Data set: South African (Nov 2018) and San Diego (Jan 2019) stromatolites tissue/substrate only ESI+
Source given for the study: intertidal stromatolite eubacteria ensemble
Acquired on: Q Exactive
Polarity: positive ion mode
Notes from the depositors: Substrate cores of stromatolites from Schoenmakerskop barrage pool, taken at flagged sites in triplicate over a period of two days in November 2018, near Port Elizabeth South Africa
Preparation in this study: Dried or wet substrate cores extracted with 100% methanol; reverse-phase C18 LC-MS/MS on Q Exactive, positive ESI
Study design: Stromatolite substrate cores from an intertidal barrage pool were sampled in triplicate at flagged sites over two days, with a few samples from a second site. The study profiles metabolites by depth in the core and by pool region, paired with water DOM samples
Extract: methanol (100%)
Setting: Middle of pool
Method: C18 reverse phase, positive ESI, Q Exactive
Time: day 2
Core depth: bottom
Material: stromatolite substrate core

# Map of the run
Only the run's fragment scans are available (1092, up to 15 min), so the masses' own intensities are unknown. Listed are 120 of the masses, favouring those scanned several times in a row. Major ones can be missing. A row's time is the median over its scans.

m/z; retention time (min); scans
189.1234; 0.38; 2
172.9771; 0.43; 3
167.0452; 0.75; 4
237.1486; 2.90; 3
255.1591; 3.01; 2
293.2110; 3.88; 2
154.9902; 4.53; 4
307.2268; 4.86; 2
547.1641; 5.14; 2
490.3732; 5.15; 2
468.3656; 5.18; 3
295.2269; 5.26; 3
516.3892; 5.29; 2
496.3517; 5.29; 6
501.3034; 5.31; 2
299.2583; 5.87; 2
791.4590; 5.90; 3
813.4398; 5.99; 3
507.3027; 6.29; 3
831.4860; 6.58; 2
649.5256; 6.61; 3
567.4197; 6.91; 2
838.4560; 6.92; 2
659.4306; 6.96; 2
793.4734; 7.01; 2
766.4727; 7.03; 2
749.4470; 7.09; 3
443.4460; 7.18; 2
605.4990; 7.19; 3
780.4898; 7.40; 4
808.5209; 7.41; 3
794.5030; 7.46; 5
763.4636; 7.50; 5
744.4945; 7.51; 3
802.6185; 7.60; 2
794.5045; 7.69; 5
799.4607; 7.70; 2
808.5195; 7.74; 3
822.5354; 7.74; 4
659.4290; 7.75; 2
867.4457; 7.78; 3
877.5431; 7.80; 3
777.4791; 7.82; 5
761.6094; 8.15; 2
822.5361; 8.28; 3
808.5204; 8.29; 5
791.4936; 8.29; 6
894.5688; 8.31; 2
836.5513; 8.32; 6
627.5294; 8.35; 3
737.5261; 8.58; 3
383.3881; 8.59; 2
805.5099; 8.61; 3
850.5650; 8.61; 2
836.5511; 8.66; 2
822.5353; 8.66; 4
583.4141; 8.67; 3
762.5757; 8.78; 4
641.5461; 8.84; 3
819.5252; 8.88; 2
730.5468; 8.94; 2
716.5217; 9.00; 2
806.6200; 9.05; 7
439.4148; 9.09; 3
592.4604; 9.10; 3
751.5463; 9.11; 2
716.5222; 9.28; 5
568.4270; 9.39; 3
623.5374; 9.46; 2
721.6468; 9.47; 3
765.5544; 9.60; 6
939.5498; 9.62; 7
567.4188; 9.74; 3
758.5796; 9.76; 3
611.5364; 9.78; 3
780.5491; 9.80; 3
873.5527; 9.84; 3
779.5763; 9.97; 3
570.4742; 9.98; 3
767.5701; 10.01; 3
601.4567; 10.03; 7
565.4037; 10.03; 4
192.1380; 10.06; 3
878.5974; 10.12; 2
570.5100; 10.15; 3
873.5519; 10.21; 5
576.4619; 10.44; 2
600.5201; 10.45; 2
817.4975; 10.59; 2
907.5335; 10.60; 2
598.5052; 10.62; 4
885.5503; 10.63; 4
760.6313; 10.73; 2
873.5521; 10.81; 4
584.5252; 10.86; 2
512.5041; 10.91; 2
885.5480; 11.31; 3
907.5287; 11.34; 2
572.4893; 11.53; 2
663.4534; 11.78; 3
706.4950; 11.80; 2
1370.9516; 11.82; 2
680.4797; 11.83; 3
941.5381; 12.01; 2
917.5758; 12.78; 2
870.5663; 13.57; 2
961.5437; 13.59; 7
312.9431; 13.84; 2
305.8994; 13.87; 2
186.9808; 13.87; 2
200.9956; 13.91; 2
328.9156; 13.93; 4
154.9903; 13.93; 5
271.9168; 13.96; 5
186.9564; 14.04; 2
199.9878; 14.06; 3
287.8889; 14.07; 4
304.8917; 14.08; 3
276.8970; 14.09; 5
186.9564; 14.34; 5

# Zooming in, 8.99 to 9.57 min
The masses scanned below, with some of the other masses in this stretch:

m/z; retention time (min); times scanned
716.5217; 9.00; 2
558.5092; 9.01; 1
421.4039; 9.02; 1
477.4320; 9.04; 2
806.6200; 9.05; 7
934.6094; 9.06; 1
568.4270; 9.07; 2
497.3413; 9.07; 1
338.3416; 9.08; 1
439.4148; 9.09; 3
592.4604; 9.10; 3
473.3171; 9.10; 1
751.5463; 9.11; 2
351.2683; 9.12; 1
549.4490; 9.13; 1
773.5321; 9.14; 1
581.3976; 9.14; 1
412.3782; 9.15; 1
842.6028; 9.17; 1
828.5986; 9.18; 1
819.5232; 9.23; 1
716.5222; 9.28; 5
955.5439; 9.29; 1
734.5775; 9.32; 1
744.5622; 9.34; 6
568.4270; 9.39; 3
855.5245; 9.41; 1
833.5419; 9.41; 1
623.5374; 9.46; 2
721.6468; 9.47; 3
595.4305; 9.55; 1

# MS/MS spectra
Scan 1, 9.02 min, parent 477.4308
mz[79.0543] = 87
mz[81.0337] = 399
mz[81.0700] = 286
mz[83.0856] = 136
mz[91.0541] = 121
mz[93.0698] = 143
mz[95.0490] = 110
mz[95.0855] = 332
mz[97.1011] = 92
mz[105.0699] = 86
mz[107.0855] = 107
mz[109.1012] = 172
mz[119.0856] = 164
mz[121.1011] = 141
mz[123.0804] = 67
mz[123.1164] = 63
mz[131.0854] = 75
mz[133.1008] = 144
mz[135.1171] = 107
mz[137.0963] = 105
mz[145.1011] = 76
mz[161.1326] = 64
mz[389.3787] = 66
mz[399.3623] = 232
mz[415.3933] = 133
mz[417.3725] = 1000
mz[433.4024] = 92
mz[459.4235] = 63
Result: C31H57O3+; most likely C31H56O3 as [M+H]+. No structure assigned. (p = 0.77).
Peak formulas, by exact mass: 433.4024: C29H53O2+ (C2H4O lost) | 417.3725: C28H49O2+ (C3H8O lost) | 415.3933: C29H51O+ (C2H6O2 lost) | 399.3623: C28H47O+ | 389.3787: C27H49O+ (C4H8O2 lost) | 161.1326: C12H17+ | 145.1011: C11H13+ | 137.0963: C9H13O+ | 135.1171: C10H15+ | 133.1008: C10H13+ | 131.0854: C10H11+ | 123.1164: C9H15+ | 123.0804: C8H11O+ | 121.1011: C9H13+ | 119.0856: C9H11+ | 109.1012: C8H13+ | 107.0855: C8H11+ | 105.0699: C8H9+ | 97.1011: C7H13+ | 95.0855: C7H11+ | 95.0490: C6H7O+ | 93.0698: C7H9+ | 91.0541: C7H7+ | 83.0856: C6H11+ | 81.0700: C6H9+ | 81.0337: C5H5O+ | 79.0543: C6H7+

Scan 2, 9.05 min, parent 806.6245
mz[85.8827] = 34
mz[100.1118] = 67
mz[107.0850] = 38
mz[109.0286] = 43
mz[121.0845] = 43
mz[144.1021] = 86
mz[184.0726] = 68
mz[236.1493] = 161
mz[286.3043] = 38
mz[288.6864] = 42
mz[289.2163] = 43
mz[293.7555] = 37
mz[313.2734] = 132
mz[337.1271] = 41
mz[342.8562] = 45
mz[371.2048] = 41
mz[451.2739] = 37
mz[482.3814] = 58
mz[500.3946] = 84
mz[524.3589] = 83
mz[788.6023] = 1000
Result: By mass alone: 144.1021 C7H14NO2+, 100.1118 C6H14N+.

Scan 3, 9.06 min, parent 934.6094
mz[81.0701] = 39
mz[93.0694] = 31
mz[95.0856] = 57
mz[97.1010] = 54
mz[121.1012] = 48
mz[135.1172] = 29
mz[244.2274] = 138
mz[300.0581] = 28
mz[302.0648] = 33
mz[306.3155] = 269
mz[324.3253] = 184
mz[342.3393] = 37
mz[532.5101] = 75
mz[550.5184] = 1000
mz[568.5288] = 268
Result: By mass alone: 97.1010 C7H13+, 95.0856 C7H11+.

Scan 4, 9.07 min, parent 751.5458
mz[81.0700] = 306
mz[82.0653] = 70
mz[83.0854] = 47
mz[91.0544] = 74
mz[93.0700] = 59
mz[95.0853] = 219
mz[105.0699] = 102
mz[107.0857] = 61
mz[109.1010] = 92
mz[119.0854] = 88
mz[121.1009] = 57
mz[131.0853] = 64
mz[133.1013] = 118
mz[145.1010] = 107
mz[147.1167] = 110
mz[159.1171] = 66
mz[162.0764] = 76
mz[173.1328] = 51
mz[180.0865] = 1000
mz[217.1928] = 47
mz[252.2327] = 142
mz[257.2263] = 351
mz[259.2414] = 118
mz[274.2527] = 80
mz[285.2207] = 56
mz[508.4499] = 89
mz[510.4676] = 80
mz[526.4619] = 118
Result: By mass alone: 173.1328 C13H17+, 159.1171 C12H15+, 147.1167 C11H15+, 145.1010 C11H13+, 133.1013 C10H13+, 131.0853 C10H11+, 121.1009 C9H13+, 119.0854 C9H11+, 109.1010 C8H13+, 107.0857 C8H11+, 105.0699 C8H9+, 95.0853 C7H11+, 93.0700 C7H9+, 91.0544 C7H7+, 82.0653 C5H8N+, 81.0700 C6H9+. Candidate ion formulas, none certain: C42H75N2O9+, score 0.28.

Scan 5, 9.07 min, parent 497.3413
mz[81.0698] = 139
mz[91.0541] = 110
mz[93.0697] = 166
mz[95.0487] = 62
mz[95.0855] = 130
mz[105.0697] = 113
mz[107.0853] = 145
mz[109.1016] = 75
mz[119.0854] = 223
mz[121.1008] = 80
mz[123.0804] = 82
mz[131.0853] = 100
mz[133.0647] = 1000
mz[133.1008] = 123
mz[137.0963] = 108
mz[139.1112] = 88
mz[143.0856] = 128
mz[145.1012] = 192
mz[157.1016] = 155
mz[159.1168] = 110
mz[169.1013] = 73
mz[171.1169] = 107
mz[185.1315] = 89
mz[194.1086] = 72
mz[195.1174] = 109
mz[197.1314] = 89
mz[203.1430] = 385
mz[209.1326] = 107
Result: Tentatively CC(C=O)=CC=CC(C)=CC=CC(C)=CC=CC=C(C)C=CC=C(C)C=CC1=C(C)C(=O)CCC1(C)C or a related isomer (C35H44O2, [M+H]+). (p = 0.52). Likely class: Prenol lipids.
Peak formulas, by exact mass: 209.1326: C16H17+ | 203.1430: C14H19O+ | 197.1314: C15H17+ | 195.1174: C15H15+ | 185.1315: C14H17+ | 171.1169: C13H15+ | 169.1013: C13H13+ | 159.1168: C12H15+ | 157.1016: C12H13+ | 145.1012: C11H13+ | 143.0856: C11H11+ | 139.1112: C9H15O+ | 137.0963: C9H13O+ | 133.1008: C10H13+ | 133.0647: C9H9O+ | 131.0853: C10H11+ | 123.0804: C8H11O+ | 121.1008: C9H13+ | 119.0854: C9H11+ | 109.1016: C8H13+ | 107.0853: C8H11+ | 105.0697: C8H9+ | 95.0855: C7H11+ | 95.0487: C6H7O+ | 93.0697: C7H9+ | 91.0541: C7H7+ | 81.0698: C6H9+
Possible structures (probability): 0.26 CC(C=O)=CC=CC(C)=CC=CC(C)=CC=CC=C(C)C=CC=C(C)C=CC1=C(C)C(=O)CCC1(C)C as [M+H]+ | 0.05 CC(C=CC=C(C)C=CC(=O)C(C)(C)O)=CC=CC=C(C)C=CC=C(C)C=CC1=C(C)C(=O)CCC1(C)C as [M+H-H2O]+ | 0.05 CC(=O)C=CC=CC(C)=CC=CC(C)=CC=CC=C(C)C=CC=C(C)C=CC1=C(C)C(=O)CCC1(C)C as [M+H]+ (in silico) | 0.64 something else

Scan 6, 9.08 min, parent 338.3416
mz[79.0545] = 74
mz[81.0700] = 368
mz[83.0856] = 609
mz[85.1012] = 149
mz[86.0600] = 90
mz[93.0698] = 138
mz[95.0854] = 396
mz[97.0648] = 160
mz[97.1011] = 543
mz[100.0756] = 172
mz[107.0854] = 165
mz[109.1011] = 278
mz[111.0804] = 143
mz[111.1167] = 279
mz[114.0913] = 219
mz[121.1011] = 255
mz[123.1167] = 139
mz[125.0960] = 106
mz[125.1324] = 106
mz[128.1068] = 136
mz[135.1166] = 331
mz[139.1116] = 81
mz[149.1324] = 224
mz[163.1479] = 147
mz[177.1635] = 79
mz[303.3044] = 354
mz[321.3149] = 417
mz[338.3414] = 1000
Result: C22H44NO+; most likely C22H43NO as [M+H]+. No structure assigned. (p = 0.98). Likely class: Fatty Acyls.
Peak formulas, by exact mass: 338.3414: C22H44NO+ (precursor) | 321.3149: C22H41O+ (NH3 lost) | 303.3044: C22H39+ (H2O + NH3 lost) | 177.1635: C13H21+ | 163.1479: C12H19+ | 149.1324: C11H17+ | 139.1116: C9H15O+ | 135.1166: C10H15+ | 128.1068: C7H14NO+ | 125.1324: C9H17+ | 125.0960: C8H13O+ | 123.1167: C9H15+ | 121.1011: C9H13+ | 114.0913: C6H12NO+ | 111.1167: C8H15+ | 111.0804: C7H11O+ | 109.1011: C8H13+ | 107.0854: C8H11+ | 100.0756: C5H10NO+ | 97.1011: C7H13+ | 97.0648: C6H9O+ | 95.0854: C7H11+ | 93.0698: C7H9+ | 86.0600: C4H8NO+ | 85.1012: C6H13+ | 83.0856: C6H11+ | 81.0700: C6H9+ | 79.0545: C6H7+

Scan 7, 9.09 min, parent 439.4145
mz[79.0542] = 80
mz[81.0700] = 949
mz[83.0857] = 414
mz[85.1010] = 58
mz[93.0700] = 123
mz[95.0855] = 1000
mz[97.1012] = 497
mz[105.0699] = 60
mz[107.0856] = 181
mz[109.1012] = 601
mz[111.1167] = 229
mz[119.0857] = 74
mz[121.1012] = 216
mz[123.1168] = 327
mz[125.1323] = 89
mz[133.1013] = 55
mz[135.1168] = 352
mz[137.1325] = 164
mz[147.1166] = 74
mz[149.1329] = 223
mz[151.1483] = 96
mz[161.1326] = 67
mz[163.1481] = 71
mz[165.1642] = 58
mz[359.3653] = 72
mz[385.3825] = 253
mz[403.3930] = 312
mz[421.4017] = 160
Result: The ion is C28H55O3+. (p = 1.00).
Peak formulas, by exact mass: 421.4017: C28H53O2+ (H2O lost) | 403.3930: C28H51O+ (2 H2O lost) | 385.3825: C28H49+ (3 H2O lost) | 359.3653: C26H47+ | 165.1642: C12H21+ | 163.1481: C12H19+ | 161.1326: C12H17+ | 151.1483: C11H19+ | 149.1329: C11H17+ | 147.1166: C11H15+ | 137.1325: C10H17+ | 135.1168: C10H15+ | 133.1013: C10H13+ | 125.1323: C9H17+ | 123.1168: C9H15+ | 121.1012: C9H13+ | 119.0857: C9H11+ | 111.1167: C8H15+ | 109.1012: C8H13+ | 107.0856: C8H11+ | 105.0699: C8H9+ | 97.1012: C7H13+ | 95.0855: C7H11+ | 93.0700: C7H9+ | 85.1010: C6H13+ | 83.0857: C6H11+ | 81.0700: C6H9+ | 79.0542: C6H7+

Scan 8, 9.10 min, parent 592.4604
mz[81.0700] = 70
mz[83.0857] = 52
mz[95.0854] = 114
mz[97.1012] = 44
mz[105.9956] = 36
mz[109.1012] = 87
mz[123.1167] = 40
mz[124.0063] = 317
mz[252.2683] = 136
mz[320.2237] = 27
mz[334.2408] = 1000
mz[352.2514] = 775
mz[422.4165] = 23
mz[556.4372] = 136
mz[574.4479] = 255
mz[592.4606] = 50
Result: C32H66NO6S+; most likely C32H65NO6S as [M+H]+. No structure assigned. (p = 0.95). Likely class: Fatty Acyls.
Peak formulas, by exact mass: 592.4606: C32H66NO6S+ (precursor) | 574.4479: C32H64NO5S+ (H2O lost) | 556.4372: C32H62NO4S+ (2 H2O lost) | 352.2514: C17H38NO4S+ | 334.2408: C17H36NO3S+ | 252.2683: C17H34N+ | 124.0063: C2H6NO3S+ | 123.1167: C9H15+ | 109.1012: C8H13+ | 97.1012: C7H13+ | 95.0854: C7H11+ | 83.0857: C6H11+ | 81.0700: C6H9+
Possible structures for C32H65NO6S [M+H]+ (probability): 0.19 CC(C)CCCCCCCCCCCC(O)C(CS(=O)(=O)O)NC(=O)C(O)CCCCCCCCCCC(C)C | 0.03 CCCCCCCCCCCCCCC(O)C(CS(=O)(=O)O)NC(=O)C(O)CCCCCCCCCCCCC | 0.78 something else

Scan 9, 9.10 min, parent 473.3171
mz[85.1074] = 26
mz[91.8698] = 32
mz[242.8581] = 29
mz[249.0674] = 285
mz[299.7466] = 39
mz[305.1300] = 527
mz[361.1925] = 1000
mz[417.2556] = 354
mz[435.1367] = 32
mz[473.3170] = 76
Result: C29H46O3P+; most likely C29H45O3P as [M+H]+. No structure assigned. (p = 0.92). Likely class: Benzene and substituted derivatives.
Peak formulas, by exact mass: 473.3170: C29H46O3P+ (precursor) | 417.2556: C25H38O3P+ (C4H8 lost) | 361.1925: C21H30O3P+ | 305.1300: C17H22O3P+ | 249.0674: C13H14O3P+
Possible structures for C29H45O3P [M+H]+ (probability): 0.25 CC(C)(C)c1ccc(OP(C)(=O)Oc2ccc(C(C)(C)C)cc2C(C)(C)C)c(C(C)(C)C)c1 | 0.14 bis(2,4-ditert-butylphenyl) methyl phosphite, COP(Oc1ccc(C(C)(C)C)cc1C(C)(C)C)Oc1ccc(C(C)(C)C)cc1C(C)(C)C | 0.11 Cc1cc(C(C)(C)C)c(OP(O)Oc2ccc(C(C)(C)C)cc2C(C)(C)C)c(C(C)(C)C)c1 | 0.50 something else

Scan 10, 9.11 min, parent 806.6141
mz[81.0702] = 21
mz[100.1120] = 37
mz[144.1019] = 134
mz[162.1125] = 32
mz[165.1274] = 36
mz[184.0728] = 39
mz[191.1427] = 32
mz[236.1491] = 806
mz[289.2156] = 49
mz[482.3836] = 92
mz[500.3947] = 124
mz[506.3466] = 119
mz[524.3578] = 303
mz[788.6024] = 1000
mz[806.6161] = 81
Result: Mass differences fit H2O to 788.6024. By mass alone: 144.1019 C7H14NO2+.

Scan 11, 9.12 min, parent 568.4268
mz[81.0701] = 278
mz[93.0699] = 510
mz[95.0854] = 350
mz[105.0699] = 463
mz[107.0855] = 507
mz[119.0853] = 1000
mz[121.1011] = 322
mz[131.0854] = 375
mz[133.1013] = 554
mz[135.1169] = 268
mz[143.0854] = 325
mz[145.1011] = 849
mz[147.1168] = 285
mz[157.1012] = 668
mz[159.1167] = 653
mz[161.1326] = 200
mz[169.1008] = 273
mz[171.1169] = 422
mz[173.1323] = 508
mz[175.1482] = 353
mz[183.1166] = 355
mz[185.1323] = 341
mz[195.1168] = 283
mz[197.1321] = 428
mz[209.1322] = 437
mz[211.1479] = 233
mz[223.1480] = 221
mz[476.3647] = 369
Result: By mass alone: 173.1323 C13H17+, 171.1169 C13H15+, 169.1008 C13H13+, 161.1326 C12H17+, 159.1167 C12H15+, 157.1012 C12H13+, 147.1168 C11H15+, 145.1011 C11H13+, 143.0854 C11H11+, 135.1169 C10H15+, 133.1013 C10H13+, 131.0854 C10H11+, 121.1011 C9H13+, 119.0853 C9H11+, 107.0855 C8H11+, 105.0699 C8H9+, 95.0854 C7H11+, 93.0699 C7H9+, 81.0701 C6H9+. Candidate ion formulas, none certain: C36H59NO2P+, score 0.11.

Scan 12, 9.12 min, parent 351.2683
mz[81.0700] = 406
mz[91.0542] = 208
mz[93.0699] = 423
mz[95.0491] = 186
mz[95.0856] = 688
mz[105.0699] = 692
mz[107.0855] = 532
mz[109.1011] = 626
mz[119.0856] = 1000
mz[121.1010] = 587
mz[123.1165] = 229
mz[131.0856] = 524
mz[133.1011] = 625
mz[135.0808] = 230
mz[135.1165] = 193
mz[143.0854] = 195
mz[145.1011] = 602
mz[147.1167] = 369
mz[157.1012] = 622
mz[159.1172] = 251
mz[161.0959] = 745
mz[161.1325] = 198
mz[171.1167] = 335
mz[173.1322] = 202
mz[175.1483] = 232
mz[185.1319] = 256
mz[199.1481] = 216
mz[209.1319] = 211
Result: The ion is C25H35O+. (p = 1.00). Likely class: Prenol lipids.
Peak formulas, by exact mass: 209.1319: C16H17+ | 199.1481: C15H19+ | 185.1319: C14H17+ | 175.1483: C13H19+ | 173.1322: C13H17+ | 171.1167: C13H15+ | 161.1325: C12H17+ | 161.0959: C11H13O+ | 159.1172: C12H15+ | 157.1012: C12H13+ | 147.1167: C11H15+ | 145.1011: C11H13+ | 143.0854: C11H11+ | 135.1165: C10H15+ | 135.0808: C9H11O+ | 133.1011: C10H13+ | 131.0856: C10H11+ | 123.1165: C9H15+ | 121.1010: C9H13+ | 119.0856: C9H11+ | 109.1011: C8H13+ | 107.0855: C8H11+ | 105.0699: C8H9+ | 95.0856: C7H11+ | 95.0491: C6H7O+ | 93.0699: C7H9+ | 91.0542: C7H7+ | 81.0700: C6H9+

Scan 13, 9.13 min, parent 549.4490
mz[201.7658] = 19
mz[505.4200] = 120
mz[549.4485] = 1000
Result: Best ion formula, uncertain: C32H62NaO5+. Another ion of the same compound would help confirm this. (p = 0.87).
Peak formulas, by exact mass: 549.4485: C32H62NaO5+ (precursor) | 505.4200: C30H58NaO4+ (C2H4O lost)

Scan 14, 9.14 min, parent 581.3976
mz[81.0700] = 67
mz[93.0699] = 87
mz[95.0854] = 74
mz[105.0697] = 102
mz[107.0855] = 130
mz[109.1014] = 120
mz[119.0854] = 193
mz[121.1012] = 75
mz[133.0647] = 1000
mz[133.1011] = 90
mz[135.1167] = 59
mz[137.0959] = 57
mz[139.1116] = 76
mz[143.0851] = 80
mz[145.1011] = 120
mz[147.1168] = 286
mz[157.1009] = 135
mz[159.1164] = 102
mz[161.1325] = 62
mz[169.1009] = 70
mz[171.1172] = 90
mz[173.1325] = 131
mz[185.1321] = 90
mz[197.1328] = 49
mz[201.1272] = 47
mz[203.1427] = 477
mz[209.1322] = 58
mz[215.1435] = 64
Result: The ion is C40H53O3+. (p = 0.96). Likely class: Prenol lipids.
Peak formulas, by exact mass: 215.1435: C15H19O+ | 209.1322: C16H17+ | 203.1427: C14H19O+ | 201.1272: C14H17O+ | 197.1328: C15H17+ | 185.1321: C14H17+ | 173.1325: C13H17+ | 171.1172: C13H15+ | 169.1009: C13H13+ | 161.1325: C12H17+ | 159.1164: C12H15+ | 157.1009: C12H13+ | 147.1168: C11H15+ | 145.1011: C11H13+ | 143.0851: C11H11+ | 139.1116: C9H15O+ | 137.0959: C9H13O+ | 135.1167: C10H15+ | 133.1011: C10H13+ | 133.0647: C9H9O+ | 121.1012: C9H13+ | 119.0854: C9H11+ | 109.1014: C8H13+ | 107.0855: C8H11+ | 105.0697: C8H9+ | 95.0854: C7H11+ | 93.0699: C7H9+ | 81.0700: C6H9+

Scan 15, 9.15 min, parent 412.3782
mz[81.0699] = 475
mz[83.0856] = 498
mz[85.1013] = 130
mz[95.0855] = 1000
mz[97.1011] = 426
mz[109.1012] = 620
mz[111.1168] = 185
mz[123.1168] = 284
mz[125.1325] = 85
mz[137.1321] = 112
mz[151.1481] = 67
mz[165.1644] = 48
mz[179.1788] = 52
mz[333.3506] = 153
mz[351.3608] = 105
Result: The ion is C25H50NO3+. (p = 1.00). Likely class: Fatty Acyls.
Peak formulas, by exact mass: 351.3608: C24H47O+ (CH3NO2 lost) | 333.3506: C24H45+ (CH5NO3 lost) | 179.1788: C13H23+ | 165.1644: C12H21+ | 151.1481: C11H19+ | 137.1321: C10H17+ | 125.1325: C9H17+ | 123.1168: C9H15+ | 111.1168: C8H15+ | 109.1012: C8H13+ | 97.1011: C7H13+ | 95.0855: C7H11+ | 85.1013: C6H13+ | 83.0856: C6H11+ | 81.0699: C6H9+

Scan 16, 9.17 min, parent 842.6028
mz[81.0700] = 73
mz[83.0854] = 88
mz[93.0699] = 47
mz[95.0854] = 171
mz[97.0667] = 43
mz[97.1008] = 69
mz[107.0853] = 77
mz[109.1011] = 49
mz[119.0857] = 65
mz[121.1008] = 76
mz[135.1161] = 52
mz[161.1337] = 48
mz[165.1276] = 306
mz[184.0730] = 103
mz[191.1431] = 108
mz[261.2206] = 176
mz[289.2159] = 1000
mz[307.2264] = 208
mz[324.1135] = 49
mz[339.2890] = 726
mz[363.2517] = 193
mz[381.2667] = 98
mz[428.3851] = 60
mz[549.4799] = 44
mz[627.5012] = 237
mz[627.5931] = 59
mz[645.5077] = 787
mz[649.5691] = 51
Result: By mass alone: 165.1276 C11H17O+, 135.1161 C10H15+, 121.1008 C9H13+, 119.0857 C9H11+, 107.0853 C8H11+, 97.1008 C7H13+, 95.0854 C7H11+, 83.0854 C6H11+, 81.0700 C6H9+.

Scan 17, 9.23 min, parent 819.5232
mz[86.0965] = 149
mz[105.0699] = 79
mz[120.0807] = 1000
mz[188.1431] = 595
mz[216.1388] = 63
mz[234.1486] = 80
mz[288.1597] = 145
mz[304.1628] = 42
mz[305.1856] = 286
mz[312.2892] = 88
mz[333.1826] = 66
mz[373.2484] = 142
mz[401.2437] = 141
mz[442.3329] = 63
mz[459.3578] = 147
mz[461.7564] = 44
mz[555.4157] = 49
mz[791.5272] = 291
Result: C47H71N4O8+; most likely C47H70N4O8 as [M+H]+. No structure assigned. (p = 0.75).
Peak formulas, by exact mass: 791.5272: C46H71N4O7+ (CO lost) | 555.4157: C34H55N2O4+ | 459.3578: C28H47N2O3+ | 442.3329: C28H44NO3+ | 401.2437: C23H33N2O4+ | 373.2484: C22H33N2O3+ | 312.2892: C19H38NO2+ | 305.1856: C17H25N2O3+ | 288.1597: C17H22NO3+ | 234.1486: C14H20NO2+ | 216.1388: C14H18NO+ | 188.1431: C13H18N+ | 120.0807: C8H10N+ | 105.0699: C8H9+ | 86.0965: C5H12N+

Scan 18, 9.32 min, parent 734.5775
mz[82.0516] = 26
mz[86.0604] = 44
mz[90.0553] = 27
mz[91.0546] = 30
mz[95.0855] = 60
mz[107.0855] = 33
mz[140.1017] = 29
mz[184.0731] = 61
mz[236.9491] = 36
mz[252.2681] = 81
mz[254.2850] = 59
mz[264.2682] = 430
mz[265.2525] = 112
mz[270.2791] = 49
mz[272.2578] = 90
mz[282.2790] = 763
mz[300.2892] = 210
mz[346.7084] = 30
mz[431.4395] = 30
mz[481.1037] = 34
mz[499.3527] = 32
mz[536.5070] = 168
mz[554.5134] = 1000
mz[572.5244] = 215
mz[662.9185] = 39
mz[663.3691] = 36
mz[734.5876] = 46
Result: C40H80NO10+; most likely C40H79NO10 as [M+H]+. No structure assigned. (p = 0.98). Likely class: Sphingolipids.
Peak formulas, by exact mass: 572.5244: C34H70NO5+ | 554.5134: C34H68NO4+ | 300.2892: C18H38NO2+ | 282.2790: C18H36NO+ | 272.2578: C16H34NO2+ | 270.2791: C17H36NO+ | 265.2525: C18H33O+ | 264.2682: C18H34N+ | 254.2850: C17H36N+ | 252.2681: C17H34N+ | 95.0855: C7H11+ | 86.0604: C4H8NO+

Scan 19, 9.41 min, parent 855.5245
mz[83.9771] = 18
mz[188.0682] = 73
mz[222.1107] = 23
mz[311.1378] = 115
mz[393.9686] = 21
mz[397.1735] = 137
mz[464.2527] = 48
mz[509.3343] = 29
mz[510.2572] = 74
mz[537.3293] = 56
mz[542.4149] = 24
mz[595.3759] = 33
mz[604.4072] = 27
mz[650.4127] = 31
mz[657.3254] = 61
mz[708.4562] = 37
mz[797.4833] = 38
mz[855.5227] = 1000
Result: C48H72N4NaO8+; most likely C48H72N4O8 as [M+Na]+. No structure assigned. (p = 0.90). Likely class: Peptidomimetics. Another ion of the same compound would help confirm this.
Peak formulas, by exact mass: 855.5227: C48H72N4NaO8+ (precursor) | 657.3254: C35H46N4NaO7+ | 222.1107: C10H17NNaO3+ | 188.0682: C9H11NNaO2+

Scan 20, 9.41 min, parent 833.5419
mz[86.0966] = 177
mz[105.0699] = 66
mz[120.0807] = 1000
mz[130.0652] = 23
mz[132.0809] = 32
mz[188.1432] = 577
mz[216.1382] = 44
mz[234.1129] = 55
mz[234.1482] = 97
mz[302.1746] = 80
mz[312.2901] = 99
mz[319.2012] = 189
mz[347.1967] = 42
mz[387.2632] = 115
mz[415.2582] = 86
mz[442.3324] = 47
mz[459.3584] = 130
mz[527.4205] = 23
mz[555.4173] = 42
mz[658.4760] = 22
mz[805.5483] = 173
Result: Comes out with scan 19, and the two masses fit one molecule, C48H72N4O8, as [M+Na]+ there and [M+H]+ here. The ion is then C48H73N4O8+.
Peak formulas, by exact mass: 805.5483: C47H73N4O7+ (CO lost) | 459.3584: C28H47N2O3+ | 442.3324: C28H44NO3+ | 415.2582: C24H35N2O4+ | 387.2632: C23H35N2O3+ | 347.1967: C19H27N2O4+ | 319.2012: C18H27N2O3+ | 312.2901: C19H38NO2+ | 302.1746: C18H24NO3+ | 234.1482: C14H20NO2+ | 234.1129: C13H16NO3+ | 216.1382: C14H18NO+ | 188.1432: C13H18N+ | 120.0807: C8H10N+ | 105.0699: C8H9+ | 86.0966: C5H12N+

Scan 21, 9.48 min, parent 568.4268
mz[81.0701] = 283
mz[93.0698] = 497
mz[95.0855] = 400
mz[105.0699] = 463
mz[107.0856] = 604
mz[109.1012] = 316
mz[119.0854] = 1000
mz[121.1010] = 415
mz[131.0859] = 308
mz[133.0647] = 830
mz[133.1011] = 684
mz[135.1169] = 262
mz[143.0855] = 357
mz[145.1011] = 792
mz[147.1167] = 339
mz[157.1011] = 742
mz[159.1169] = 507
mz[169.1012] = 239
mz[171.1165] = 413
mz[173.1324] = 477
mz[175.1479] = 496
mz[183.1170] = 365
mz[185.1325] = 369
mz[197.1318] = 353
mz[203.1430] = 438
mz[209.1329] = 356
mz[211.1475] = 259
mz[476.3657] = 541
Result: By mass alone: 173.1324 C13H17+, 171.1165 C13H15+, 169.1012 C13H13+, 159.1169 C12H15+, 157.1011 C12H13+, 147.1167 C11H15+, 145.1011 C11H13+, 143.0855 C11H11+, 135.1169 C10H15+, 133.1011 C10H13+, 131.0859 C10H11+, 121.1010 C9H13+, 119.0854 C9H11+, 109.1012 C8H13+, 107.0856 C8H11+, 105.0699 C8H9+, 95.0855 C7H11+, 93.0698 C7H9+, 81.0701 C6H9+. Candidate ion formulas, none certain: C36H59NO2P+, score 0.11.

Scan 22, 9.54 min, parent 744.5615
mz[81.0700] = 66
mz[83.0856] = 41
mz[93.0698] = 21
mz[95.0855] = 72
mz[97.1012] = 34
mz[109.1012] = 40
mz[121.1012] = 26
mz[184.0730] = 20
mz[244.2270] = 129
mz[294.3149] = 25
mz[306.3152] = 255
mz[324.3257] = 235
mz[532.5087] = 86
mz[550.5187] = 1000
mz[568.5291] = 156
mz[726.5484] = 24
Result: C41H78NO10+; most likely C41H77NO10 as [M+H]+. No structure assigned. (p = 0.94). Likely class: Sphingolipids.
Peak formulas, by exact mass: 568.5291: C35H70NO4+ | 550.5187: C35H68NO3+ | 532.5087: C35H66NO2+ | 324.3257: C21H42NO+ | 306.3152: C21H40N+ | 244.2270: C14H30NO2+ | 95.0855: C7H11+ | 83.0856: C6H11+ | 81.0700: C6H9+
Possible structures for C41H77NO10 [M+H]+ (probability): 0.50 CCCCCCCCCCCCC(O)C(=O)NC(COC1OC(C(=O)O)C(O)C(O)C1O)C(O)CCCCCCCCCC1CC1CCCCCC | 0.50 something else

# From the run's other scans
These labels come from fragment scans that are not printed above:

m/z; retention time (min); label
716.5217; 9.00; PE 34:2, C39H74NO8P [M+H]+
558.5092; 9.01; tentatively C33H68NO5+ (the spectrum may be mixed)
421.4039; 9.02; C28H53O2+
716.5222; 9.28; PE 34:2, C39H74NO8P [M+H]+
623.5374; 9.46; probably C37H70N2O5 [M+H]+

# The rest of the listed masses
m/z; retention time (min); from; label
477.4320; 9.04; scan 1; probably C31H56O3 [M+H]+
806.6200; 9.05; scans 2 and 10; no label
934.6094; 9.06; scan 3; no label
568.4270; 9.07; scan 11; no label
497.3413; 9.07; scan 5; tentatively CC(C=O)=CC=CC(C)=CC=CC(C)=CC=CC=C(C)C=CC=C(C)C=CC1=C(C)C(=O)CCC1(C)C or an isomer, C35H44O2 [M+H]+
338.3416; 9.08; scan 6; probably C22H43NO [M+H]+
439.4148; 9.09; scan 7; C28H55O3+
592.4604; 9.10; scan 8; probably C32H65NO6S [M+H]+
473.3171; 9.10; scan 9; probably C29H45O3P [M+H]+
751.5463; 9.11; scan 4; no label
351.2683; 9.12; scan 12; C25H35O+
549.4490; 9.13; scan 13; tentatively C32H62NaO5+
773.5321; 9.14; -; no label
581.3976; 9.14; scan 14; C40H53O3+
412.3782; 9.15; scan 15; C25H50NO3+
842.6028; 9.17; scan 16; no label
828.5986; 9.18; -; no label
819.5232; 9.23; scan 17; probably C47H70N4O8 [M+H]+
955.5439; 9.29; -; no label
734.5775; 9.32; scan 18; probably C40H79NO10 [M+H]+
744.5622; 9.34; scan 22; probably C41H77NO10 [M+H]+
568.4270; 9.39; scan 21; no label
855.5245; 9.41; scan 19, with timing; probably [M+Na]+ of the molecule that gives 833.5419 (C48H72N4O8)
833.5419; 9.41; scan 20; probably C48H72N4O8 [M+H]+
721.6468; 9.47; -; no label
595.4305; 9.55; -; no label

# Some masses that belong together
- At 9.41 min, 2 masses probably come from one molecule, C48H72N4O8: 833.5419 [M+H]+ and 855.5245 [M+Na]+.